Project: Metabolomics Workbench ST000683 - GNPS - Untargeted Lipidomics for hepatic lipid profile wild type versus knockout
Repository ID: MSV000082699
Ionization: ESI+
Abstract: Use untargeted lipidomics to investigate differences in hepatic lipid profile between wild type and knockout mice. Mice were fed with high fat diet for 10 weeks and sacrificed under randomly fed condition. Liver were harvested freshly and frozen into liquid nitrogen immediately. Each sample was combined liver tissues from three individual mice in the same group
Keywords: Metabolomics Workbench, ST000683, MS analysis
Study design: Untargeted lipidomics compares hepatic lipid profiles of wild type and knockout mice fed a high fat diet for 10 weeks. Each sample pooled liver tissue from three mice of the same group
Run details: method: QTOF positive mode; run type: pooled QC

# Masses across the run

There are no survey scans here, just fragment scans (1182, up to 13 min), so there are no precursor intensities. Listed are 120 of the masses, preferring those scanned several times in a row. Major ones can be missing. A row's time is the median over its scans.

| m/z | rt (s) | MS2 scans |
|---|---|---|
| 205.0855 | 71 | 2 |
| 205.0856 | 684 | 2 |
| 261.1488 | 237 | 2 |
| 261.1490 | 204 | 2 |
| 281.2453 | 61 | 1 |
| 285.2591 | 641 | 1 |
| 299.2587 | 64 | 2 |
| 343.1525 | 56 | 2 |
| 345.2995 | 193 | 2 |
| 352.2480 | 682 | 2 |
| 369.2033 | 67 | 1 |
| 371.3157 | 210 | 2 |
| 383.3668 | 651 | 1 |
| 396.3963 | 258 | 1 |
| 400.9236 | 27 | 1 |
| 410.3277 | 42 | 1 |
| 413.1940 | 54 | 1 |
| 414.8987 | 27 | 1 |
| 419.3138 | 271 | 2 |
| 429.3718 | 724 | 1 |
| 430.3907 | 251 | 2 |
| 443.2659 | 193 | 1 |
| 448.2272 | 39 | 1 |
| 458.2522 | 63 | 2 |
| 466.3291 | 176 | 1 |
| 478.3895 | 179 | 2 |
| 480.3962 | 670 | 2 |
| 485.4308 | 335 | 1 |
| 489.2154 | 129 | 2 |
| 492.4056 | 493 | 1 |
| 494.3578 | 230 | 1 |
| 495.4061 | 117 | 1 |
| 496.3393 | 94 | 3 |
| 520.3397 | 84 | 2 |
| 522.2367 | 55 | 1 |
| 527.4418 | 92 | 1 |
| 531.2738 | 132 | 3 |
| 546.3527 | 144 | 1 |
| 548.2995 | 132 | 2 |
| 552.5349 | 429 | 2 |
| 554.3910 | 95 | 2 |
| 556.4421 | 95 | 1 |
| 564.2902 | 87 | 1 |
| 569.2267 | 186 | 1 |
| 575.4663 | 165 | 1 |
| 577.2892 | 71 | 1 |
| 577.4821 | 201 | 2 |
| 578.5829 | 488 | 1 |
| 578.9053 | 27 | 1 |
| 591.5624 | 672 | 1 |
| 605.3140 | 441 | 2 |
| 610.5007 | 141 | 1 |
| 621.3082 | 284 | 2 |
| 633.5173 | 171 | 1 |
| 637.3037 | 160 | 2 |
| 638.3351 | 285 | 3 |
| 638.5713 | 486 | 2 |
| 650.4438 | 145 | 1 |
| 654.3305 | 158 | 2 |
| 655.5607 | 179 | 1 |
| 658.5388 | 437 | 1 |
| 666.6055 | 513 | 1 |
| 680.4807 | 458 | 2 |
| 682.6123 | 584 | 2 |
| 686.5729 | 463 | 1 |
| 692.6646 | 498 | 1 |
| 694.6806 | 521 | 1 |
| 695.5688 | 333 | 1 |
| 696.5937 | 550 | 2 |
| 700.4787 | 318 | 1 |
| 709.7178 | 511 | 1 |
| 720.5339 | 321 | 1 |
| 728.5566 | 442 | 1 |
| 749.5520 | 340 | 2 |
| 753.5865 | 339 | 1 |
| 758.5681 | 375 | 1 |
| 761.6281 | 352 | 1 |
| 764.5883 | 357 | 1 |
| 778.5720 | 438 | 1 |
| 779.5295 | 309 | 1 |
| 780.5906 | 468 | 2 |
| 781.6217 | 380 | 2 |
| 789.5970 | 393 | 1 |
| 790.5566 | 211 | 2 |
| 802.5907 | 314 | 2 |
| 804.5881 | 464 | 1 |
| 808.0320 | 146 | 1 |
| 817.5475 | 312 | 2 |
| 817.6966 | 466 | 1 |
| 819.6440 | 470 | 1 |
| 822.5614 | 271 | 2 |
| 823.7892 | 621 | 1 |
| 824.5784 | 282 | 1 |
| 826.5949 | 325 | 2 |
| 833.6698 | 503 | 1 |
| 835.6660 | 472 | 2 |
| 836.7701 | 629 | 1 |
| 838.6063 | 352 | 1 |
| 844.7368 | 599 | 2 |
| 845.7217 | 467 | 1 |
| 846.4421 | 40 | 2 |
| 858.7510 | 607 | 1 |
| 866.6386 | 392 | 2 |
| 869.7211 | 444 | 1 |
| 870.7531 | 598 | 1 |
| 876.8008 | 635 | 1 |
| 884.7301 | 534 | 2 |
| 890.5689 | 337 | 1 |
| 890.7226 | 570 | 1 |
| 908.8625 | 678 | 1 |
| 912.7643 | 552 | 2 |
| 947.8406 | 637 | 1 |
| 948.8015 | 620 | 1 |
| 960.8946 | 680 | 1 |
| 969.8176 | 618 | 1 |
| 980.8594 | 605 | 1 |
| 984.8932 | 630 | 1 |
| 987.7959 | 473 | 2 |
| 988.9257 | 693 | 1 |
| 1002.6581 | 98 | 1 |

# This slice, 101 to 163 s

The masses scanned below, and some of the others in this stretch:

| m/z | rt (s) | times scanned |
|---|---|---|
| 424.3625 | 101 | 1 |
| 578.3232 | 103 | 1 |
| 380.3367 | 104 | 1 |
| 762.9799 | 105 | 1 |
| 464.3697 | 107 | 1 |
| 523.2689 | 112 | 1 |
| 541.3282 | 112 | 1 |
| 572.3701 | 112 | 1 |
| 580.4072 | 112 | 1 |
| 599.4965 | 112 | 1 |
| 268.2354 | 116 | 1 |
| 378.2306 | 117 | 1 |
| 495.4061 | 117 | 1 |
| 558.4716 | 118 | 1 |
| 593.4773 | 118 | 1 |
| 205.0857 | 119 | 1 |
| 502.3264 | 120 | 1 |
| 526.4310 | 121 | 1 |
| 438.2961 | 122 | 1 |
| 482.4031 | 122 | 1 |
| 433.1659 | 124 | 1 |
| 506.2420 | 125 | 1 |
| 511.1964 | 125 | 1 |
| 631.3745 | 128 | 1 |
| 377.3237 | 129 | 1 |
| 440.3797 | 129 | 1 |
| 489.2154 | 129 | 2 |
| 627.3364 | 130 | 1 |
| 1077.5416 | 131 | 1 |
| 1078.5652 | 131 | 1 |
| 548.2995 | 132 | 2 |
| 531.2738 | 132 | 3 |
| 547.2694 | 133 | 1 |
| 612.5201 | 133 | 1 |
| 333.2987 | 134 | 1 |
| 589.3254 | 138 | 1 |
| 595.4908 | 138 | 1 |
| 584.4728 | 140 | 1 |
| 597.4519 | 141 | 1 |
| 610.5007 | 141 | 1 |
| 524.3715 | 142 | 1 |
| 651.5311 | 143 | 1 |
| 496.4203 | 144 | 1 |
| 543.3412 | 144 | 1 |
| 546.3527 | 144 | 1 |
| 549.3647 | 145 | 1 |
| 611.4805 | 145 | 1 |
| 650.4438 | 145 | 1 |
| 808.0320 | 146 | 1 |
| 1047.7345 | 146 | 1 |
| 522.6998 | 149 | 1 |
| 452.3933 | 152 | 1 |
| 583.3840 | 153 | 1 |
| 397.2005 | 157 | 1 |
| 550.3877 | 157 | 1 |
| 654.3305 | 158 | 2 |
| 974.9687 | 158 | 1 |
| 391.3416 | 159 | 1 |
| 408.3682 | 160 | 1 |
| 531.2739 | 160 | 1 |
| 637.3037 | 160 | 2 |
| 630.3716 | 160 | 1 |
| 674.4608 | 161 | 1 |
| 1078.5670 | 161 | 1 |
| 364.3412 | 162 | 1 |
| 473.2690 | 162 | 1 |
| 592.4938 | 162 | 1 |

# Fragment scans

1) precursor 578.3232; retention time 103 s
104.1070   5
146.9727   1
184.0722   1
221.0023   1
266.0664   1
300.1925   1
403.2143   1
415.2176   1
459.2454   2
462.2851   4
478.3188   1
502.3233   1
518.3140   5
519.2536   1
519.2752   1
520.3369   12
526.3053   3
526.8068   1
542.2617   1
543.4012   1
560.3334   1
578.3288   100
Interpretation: Ranked ion formulas (unconfirmed): C31H49NO7P+, score 0.33. Small ions: 104.1070 C5H14NO+. Commonly read as 104.1070 (choline), though other structures fit.

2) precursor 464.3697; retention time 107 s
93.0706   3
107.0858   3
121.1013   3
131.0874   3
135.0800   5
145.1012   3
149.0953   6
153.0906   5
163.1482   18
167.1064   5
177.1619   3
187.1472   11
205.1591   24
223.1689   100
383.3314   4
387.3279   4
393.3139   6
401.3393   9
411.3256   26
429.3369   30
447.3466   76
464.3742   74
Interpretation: Likely formula C28H46O4 ([M+NH4]+, ion C28H50NO4+). Estimated probability 0.78.
Assigned peaks: 135.0800: C9H11O+; 149.0953: C10H13O+; 153.0906: C9H13O2+; 163.1482: C12H19+; 167.1064: C10H15O2+; 187.1472: C14H19+; 205.1591: C14H21O+; 223.1689: C14H23O2+; 387.3279: C26H43O2+ (loss of C2H7NO2); 393.3139: C28H41O+; 401.3393: C27H45O2+ (loss of CH5NO2); 411.3256: C28H43O2+ (loss of 2 H2O + NH3); 429.3369: C28H45O3+ (loss of H2O + NH3); 447.3466: C28H47O4+ (loss of NH3); 464.3742: C28H50NO4+ (precursor)

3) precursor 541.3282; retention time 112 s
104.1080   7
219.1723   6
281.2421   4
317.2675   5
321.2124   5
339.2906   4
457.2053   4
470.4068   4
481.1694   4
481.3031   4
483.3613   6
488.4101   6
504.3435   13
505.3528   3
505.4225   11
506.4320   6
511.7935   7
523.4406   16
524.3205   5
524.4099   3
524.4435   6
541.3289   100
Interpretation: Neutral losses: HCl to 505.3528. Small ions: 104.1080 C5H14NO+. Commonly read as 104.1080 (choline), though other structures fit.

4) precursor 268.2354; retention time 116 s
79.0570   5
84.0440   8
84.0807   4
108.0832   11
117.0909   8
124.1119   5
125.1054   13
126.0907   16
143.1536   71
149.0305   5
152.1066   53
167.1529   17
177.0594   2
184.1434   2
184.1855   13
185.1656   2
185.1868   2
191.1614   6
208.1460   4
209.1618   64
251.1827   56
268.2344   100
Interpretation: Neutral losses: C3H9N to 209.1618. Small ions: 143.1536 C8H19N2+.

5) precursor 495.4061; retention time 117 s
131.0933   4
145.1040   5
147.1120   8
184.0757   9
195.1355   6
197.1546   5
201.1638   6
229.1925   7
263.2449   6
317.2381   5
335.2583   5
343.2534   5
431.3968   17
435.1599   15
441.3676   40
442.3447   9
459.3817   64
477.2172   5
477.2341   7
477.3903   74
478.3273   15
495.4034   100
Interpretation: Tentative composition C30H55O5+. This scan alone may not settle the call.

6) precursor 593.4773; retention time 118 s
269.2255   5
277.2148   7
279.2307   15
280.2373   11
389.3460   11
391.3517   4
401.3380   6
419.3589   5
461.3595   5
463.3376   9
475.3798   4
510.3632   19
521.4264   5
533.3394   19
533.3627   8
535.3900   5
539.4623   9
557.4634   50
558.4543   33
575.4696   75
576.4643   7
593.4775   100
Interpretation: Tentative composition C36H65O6+. This scan alone may not settle the call.

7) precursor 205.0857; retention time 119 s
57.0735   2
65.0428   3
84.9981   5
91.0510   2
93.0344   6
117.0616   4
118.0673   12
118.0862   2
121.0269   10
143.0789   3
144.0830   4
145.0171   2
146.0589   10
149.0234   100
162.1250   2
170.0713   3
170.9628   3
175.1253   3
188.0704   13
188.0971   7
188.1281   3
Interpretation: Tentatively Monobutyl phthalate, CCCCOC(=O)c1ccccc1C(=O)O (C12H14O4, [M+H-H2O]+). This scan alone may not settle the call. Estimated probability 0.66.
Candidates for C12H14O4 [M+H-H2O]+, with the chance of each: Monobutyl phthalate, CCCCOC(=O)c1ccccc1C(=O)O (0.66); none of these (0.34)
Assigned peaks: 93.0344: C6H5O+ (loss of C6H8O2); 149.0234: C8H5O3+ (loss of C4H8)

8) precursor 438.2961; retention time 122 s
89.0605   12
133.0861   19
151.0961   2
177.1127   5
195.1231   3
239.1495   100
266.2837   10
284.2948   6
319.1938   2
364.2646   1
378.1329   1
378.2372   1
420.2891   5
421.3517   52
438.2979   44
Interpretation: Tentative composition C21H45NO6P+.

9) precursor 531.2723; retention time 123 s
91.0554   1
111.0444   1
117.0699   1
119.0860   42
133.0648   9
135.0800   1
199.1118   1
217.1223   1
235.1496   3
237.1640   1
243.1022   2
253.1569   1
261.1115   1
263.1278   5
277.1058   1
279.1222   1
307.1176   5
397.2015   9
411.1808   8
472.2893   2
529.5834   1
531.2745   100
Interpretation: Tentative composition C33H39O6+. This ion alone may not settle the call. Estimated probability 0.82.
Assigned peaks: 119.0860: C9H11+; 133.0648: C9H9O+; 235.1496: C18H19+; 243.1022: C15H15O3+; 263.1278: C15H19O4+; 307.1176: C16H19O6+; 397.2015: C24H29O5+ (loss of C9H10O); 411.1808: C24H27O6+ (loss of C9H12); 531.2745: C33H39O6+ (precursor)

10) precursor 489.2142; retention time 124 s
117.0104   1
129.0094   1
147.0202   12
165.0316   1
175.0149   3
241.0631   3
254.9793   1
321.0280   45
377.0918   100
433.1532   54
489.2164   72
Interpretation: Tentative composition C23H39O7P2+. This ion alone may not settle the call. Estimated probability 0.65.
Assigned peaks: 147.0202: C5H8O3P+; 321.0280: C11H15O7P2+ (loss of C12H24); 377.0918: C15H23O7P2+ (loss of C8H16); 433.1532: C19H31O7P2+ (loss of C4H8); 489.2164: C23H39O7P2+ (precursor)

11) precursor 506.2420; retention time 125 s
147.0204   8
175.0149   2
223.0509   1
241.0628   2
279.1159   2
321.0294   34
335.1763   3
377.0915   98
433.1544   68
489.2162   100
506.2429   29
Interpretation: Likely formula C23H38O7P2 ([M+NH4]+, ion C23H42NO7P2+). Estimated probability 0.81.
Candidates for C23H38O7P2 [M+NH4]+, with the chance of each: CC(C)(C)c1cc(C(C)(C)C)c(OP2OCC3(CO2)COP(=O)(O)OC3)c(C(C)(C)C)c1 (in silico) (0.18); none of these (0.82)
Assigned peaks: 147.0204: C5H8O3P+; 321.0294: C11H15O7P2+ (loss of C12H27N); 377.0915: C15H23O7P2+ (loss of C8H19N); 433.1544: C19H31O7P2+ (loss of C4H11N); 489.2162: C23H39O7P2+ (loss of NH3); 506.2429: C23H42NO7P2+ (precursor)

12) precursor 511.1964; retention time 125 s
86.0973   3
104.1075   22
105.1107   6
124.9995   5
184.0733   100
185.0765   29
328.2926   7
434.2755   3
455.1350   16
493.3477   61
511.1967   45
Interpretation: Comes out with scan 11, and the two masses fit one molecule, C23H38O7P2, as [M+NH4]+ there and [M+Na]+ here. From this scan alone: Neutral losses: C4H8 to 455.1350. Small ions: 104.1075 C5H14NO+. Commonly read as 104.1075 (choline), though other structures fit.

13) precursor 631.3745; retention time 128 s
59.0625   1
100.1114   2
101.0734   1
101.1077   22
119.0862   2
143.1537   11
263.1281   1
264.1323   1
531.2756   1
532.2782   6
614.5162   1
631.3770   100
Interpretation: Small ions: 143.1537 C8H19N2+, 119.0862 C9H11+, 101.1077 C5H13N2+, 100.1114 C6H14N+.

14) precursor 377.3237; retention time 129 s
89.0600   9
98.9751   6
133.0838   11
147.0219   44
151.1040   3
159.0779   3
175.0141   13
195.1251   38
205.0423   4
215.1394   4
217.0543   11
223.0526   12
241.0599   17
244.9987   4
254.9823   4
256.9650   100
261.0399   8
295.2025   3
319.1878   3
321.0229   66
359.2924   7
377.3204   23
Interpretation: Tentative composition C21H45O5+. This scan alone may not settle the call.

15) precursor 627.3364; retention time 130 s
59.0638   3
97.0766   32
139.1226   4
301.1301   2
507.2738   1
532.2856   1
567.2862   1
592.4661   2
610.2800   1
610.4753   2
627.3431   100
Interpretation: Small ions: 139.1226 C8H15N2+, 97.0766 C5H9N2+.

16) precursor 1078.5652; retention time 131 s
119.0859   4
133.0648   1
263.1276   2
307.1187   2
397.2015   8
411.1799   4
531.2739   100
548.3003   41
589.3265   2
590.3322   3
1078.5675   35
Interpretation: Tentative composition C66H80NO12+. This ion alone may not settle the call. Some main peaks are unassigned, so the spectrum may be mixed.

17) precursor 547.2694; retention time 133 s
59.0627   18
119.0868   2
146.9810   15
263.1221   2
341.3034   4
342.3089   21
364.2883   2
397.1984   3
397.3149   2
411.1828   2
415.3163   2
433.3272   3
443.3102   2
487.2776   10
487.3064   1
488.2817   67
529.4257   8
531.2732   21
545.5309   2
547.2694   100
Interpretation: Tentative composition C25H45N2O7P2+. This ion alone may not settle the call.

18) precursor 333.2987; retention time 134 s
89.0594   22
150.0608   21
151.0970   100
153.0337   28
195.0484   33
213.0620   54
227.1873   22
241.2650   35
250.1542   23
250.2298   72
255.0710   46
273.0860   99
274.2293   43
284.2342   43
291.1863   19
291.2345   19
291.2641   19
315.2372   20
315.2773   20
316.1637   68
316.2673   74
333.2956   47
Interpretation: Tentative composition C19H41O4+. This spectrum alone may not be enough to confirm it.

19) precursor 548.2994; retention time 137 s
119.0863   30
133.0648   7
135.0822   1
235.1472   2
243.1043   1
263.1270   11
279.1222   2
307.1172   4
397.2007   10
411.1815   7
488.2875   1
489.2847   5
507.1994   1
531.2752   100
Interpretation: Likely formula C33H38O6 ([M+NH4]+, ion C33H42NO6+). Estimated probability 0.90.
Assigned peaks: 119.0863: C9H11+; 133.0648: C9H9O+; 263.1270: C15H19O4+; 307.1172: C16H19O6+; 397.2007: C24H29O5+ (loss of C9H13NO); 411.1815: C24H27O6+ (loss of C9H15N); 531.2752: C33H39O6+ (loss of NH3)

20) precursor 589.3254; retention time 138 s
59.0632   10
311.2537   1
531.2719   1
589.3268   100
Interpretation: Tentative composition C35H45N2O6+. This ion alone may not settle the call.

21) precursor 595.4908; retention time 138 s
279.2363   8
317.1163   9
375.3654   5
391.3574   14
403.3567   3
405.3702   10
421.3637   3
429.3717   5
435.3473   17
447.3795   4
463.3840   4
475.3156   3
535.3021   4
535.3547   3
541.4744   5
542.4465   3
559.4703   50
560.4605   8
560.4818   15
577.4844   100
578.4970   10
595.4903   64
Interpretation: Tentative composition C36H67O6+. This ion alone may not settle the call. Estimated probability 0.57.
Assigned peaks: 391.3574: C26H47O2+; 435.3473: C27H47O4+ (loss of C9H20O2); 559.4703: C36H63O4+ (loss of 2 H2O); 560.4818: C36H64O4+•; 577.4844: C36H65O5+ (loss of H2O); 595.4903: C36H67O6+ (precursor)

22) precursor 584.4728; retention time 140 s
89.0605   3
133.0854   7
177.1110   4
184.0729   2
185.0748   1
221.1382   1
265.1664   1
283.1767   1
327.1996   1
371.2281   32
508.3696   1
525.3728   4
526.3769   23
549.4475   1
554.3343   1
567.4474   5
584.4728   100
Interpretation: Tentatively CCCCCCCCCCCCCCOCCOCCOCCOCCOCCOCCOCCOCCO or a related isomer (C30H62O9, [M+NH4]+). Estimated probability 0.51. Likely class: Organooxygen compounds.
Candidates for C30H62O9 [M+NH4]+, with the chance of each: CCCCCCCCCCCCCCOCCOCCOCCOCCOCCOCCOCCOCCO (0.39); CCCCCCCCCCCCC(C)OCCOCCOCCOCCOCCOCCOCCOCCO (in silico) (0.05); none of these (0.56)
Assigned peaks: 89.0605: C4H9O2+; 133.0854: C6H13O3+; 327.1996: C14H31O8+; 371.2281: C16H35O9+; 567.4474: C30H63O9+ (loss of NH3); 584.4728: C30H66NO9+ (precursor)

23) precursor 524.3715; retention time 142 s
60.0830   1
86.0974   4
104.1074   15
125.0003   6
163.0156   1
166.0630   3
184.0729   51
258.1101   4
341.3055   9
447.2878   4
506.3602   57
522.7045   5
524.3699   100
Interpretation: Fragments are those of a lysophosphatidylcholine. Mass fits LPC 18:0, C26H54NO7P, as [M+H]+.
Assigned peaks: 86.0974: C5H12N+; 104.1074: C5H14NO+; 125.0003: C2H6O4P+; 166.0630: C5H13NO3P+; 184.0729: C5H15NO4P+; 258.1101: C8H21NO6P+; 341.3055: C21H41O3+ (loss of C5H14NO4P); 447.2878: C23H44O6P+; 506.3602: C26H53NO6P+ (loss of H2O); 524.3699: C26H55NO7P+ (precursor)

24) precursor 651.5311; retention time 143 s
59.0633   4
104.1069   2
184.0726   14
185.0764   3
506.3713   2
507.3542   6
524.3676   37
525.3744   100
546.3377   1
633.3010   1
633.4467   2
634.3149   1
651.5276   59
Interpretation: Ion formula C38H71N2O6+; adduct and structure open. This ion alone may not settle the call.

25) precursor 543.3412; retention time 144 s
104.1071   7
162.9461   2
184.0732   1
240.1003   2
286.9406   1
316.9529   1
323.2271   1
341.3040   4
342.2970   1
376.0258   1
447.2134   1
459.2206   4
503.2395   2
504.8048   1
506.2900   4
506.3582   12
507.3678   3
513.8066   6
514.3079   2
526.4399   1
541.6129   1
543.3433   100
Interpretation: Small ions: 104.1071 C5H14NO+. Commonly read as 104.1071 (choline), though other structures fit.

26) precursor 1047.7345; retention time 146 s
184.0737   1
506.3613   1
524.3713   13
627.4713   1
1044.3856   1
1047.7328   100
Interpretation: Comes out with scan 23, and the two masses fit one molecule, C26H54NO7P, as [M+H]+ there and [2M+H]+ here. That would make the ion C52H109N2O14P2+.

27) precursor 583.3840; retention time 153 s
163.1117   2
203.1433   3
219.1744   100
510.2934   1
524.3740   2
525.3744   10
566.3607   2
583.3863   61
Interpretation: Tentative composition C33H51N4O5+. Estimated probability 0.57.
Candidates for C33H47N3O5 [M+NH4]+, with the chance of each: CC(C)(C)c1cc(Cn2c(=O)[nH]c(=O)n(Cc3cc(C(C)(C)C)c(O)c(C(C)(C)C)c3)c2=O)cc(C(C)(C)C)c1O (0.46); none of these (0.54)
Assigned peaks: 219.1744: C15H23O+; 583.3863: C33H51N4O5+ (precursor)

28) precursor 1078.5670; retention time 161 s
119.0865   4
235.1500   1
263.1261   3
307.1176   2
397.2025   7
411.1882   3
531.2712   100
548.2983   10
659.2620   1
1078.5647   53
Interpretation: Tentative composition C66H80NO12+. This ion alone may not settle the call. Some main peaks are unassigned, so the spectrum may be mixed.

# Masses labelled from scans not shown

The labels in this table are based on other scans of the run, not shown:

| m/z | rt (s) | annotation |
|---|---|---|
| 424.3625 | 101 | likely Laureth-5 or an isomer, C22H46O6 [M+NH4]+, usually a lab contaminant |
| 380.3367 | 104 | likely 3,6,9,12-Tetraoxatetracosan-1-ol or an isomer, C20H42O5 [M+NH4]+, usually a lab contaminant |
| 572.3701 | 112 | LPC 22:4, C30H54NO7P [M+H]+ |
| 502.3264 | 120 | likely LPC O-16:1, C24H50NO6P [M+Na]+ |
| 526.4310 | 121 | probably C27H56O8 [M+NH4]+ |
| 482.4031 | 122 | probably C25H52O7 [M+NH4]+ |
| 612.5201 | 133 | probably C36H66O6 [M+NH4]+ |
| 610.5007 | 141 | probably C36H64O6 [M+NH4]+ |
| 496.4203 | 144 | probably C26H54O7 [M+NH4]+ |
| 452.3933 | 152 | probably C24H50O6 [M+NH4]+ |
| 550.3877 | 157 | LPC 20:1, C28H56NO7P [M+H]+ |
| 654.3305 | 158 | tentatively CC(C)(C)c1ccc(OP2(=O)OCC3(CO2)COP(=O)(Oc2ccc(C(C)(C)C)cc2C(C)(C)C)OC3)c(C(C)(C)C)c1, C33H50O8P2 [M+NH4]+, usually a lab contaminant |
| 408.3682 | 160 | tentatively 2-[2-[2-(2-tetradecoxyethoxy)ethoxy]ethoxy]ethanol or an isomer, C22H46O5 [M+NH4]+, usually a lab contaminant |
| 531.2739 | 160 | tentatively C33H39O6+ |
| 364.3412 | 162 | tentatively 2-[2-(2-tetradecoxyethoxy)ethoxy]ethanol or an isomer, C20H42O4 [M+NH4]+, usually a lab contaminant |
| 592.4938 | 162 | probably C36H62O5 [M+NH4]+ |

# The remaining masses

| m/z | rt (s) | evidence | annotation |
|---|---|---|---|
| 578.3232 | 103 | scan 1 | unassigned |
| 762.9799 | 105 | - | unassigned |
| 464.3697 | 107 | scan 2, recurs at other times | probably C28H46O4 [M+NH4]+ (perhaps background, or a peak's tail) |
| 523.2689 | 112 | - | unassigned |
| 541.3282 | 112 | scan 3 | unassigned |
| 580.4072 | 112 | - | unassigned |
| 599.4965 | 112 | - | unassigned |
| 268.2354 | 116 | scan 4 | unassigned |
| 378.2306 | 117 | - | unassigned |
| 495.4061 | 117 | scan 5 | tentatively C30H55O5+ |
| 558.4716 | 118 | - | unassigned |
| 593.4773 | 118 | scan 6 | tentatively C36H65O6+ |
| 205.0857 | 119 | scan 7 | tentatively Monobutyl phthalate, C12H14O4 [M+H-H2O]+, usually a lab contaminant |
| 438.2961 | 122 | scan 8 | tentatively C21H45NO6P+ |
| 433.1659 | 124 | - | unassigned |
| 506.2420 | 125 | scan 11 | probably C23H38O7P2 [M+NH4]+ |
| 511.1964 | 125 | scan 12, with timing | probably [M+Na]+ of the molecule that gives 506.2420 (C23H38O7P2) |
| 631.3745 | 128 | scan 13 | unassigned |
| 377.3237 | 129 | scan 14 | tentatively C21H45O5+ |
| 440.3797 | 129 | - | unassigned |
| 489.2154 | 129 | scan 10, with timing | probably [M+H]+ of the molecule that gives 506.2420 (C23H38O7P2) |
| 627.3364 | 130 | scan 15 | unassigned |
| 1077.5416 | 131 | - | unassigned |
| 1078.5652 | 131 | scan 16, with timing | probably [2M+NH4]+ of the molecule that gives 548.2995 (C33H38O6) |
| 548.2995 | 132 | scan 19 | probably C33H38O6 [M+NH4]+ |
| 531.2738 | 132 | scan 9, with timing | probably [M+H]+ of the molecule that gives 548.2995 (C33H38O6) |
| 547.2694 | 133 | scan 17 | tentatively C25H45N2O7P2+ |
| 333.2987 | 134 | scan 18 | tentatively C19H41O4+ |
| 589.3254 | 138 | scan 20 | tentatively C35H45N2O6+ |
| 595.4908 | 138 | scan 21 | tentatively C36H67O6+ |
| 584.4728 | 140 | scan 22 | tentatively CCCCCCCCCCCCCCOCCOCCOCCOCCOCCOCCOCCOCCO or an isomer, C30H62O9 [M+NH4]+, usually a lab contaminant |
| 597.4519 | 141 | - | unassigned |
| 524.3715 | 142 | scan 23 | LPC 18:0, C26H54NO7P [M+H]+ |
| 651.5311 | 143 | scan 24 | probably C38H71N2O6+ |
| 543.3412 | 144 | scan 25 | unassigned |
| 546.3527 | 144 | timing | probably [M+Na]+ of the molecule that gives 524.3715 (LPC 18:0) |
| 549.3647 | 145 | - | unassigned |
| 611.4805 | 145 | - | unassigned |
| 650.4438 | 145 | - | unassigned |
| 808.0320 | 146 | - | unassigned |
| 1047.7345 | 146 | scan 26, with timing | probably [2M+H]+ of the molecule that gives 524.3715 (LPC 18:0) |
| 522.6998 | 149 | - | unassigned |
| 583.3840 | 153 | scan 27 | tentatively C33H51N4O5+ |
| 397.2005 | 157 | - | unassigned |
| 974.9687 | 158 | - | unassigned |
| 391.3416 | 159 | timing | probably [M+H]+ of the molecule that gives 408.3682 (C22H46O5), usually a lab contaminant |
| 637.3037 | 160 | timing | probably [M+H]+ of the molecule that gives 654.3305 (C33H50O8P2), usually a lab contaminant |
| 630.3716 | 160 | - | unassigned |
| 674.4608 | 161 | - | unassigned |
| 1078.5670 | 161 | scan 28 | tentatively C66H80NO12+ (the spectrum may be mixed) |
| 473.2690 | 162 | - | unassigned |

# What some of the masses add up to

- At 125 s, 3 masses probably come from one molecule, C23H38O7P2: 506.2420 [M+NH4]+, 489.2154 [M+H]+ and 511.1964 [M+Na]+.
- At 132 s, 3 masses probably come from one molecule, C33H38O6: 548.2995 [M+NH4]+, 531.2738 [M+H]+ and 1078.5652 [2M+NH4]+.
- At 142 s, 3 masses probably come from one molecule, LPC 18:0 (C26H54NO7P): 524.3715 [M+H]+, 546.3527 [M+Na]+ and 1047.7345 [2M+H]+.
- At 158 s, 2 masses probably come from one molecule, tentatively CC(C)(C)c1ccc(OP2(=O)OCC3(CO2)COP(=O)(Oc2ccc(C(C)(C)C)cc2C(C)(C)C)OC3)c(C(C)(C)C)c1 (C33H50O8P2), usually a lab contaminant: 654.3305 [M+NH4]+ and 637.3037 [M+H]+.
- At 160 s, 2 masses probably come from one molecule, tentatively 2-[2-[2-(2-tetradecoxyethoxy)ethoxy]ethoxy]ethanol or an isomer (C22H46O5), usually a lab contaminant: 408.3682 [M+NH4]+ and 391.3416 [M+H]+.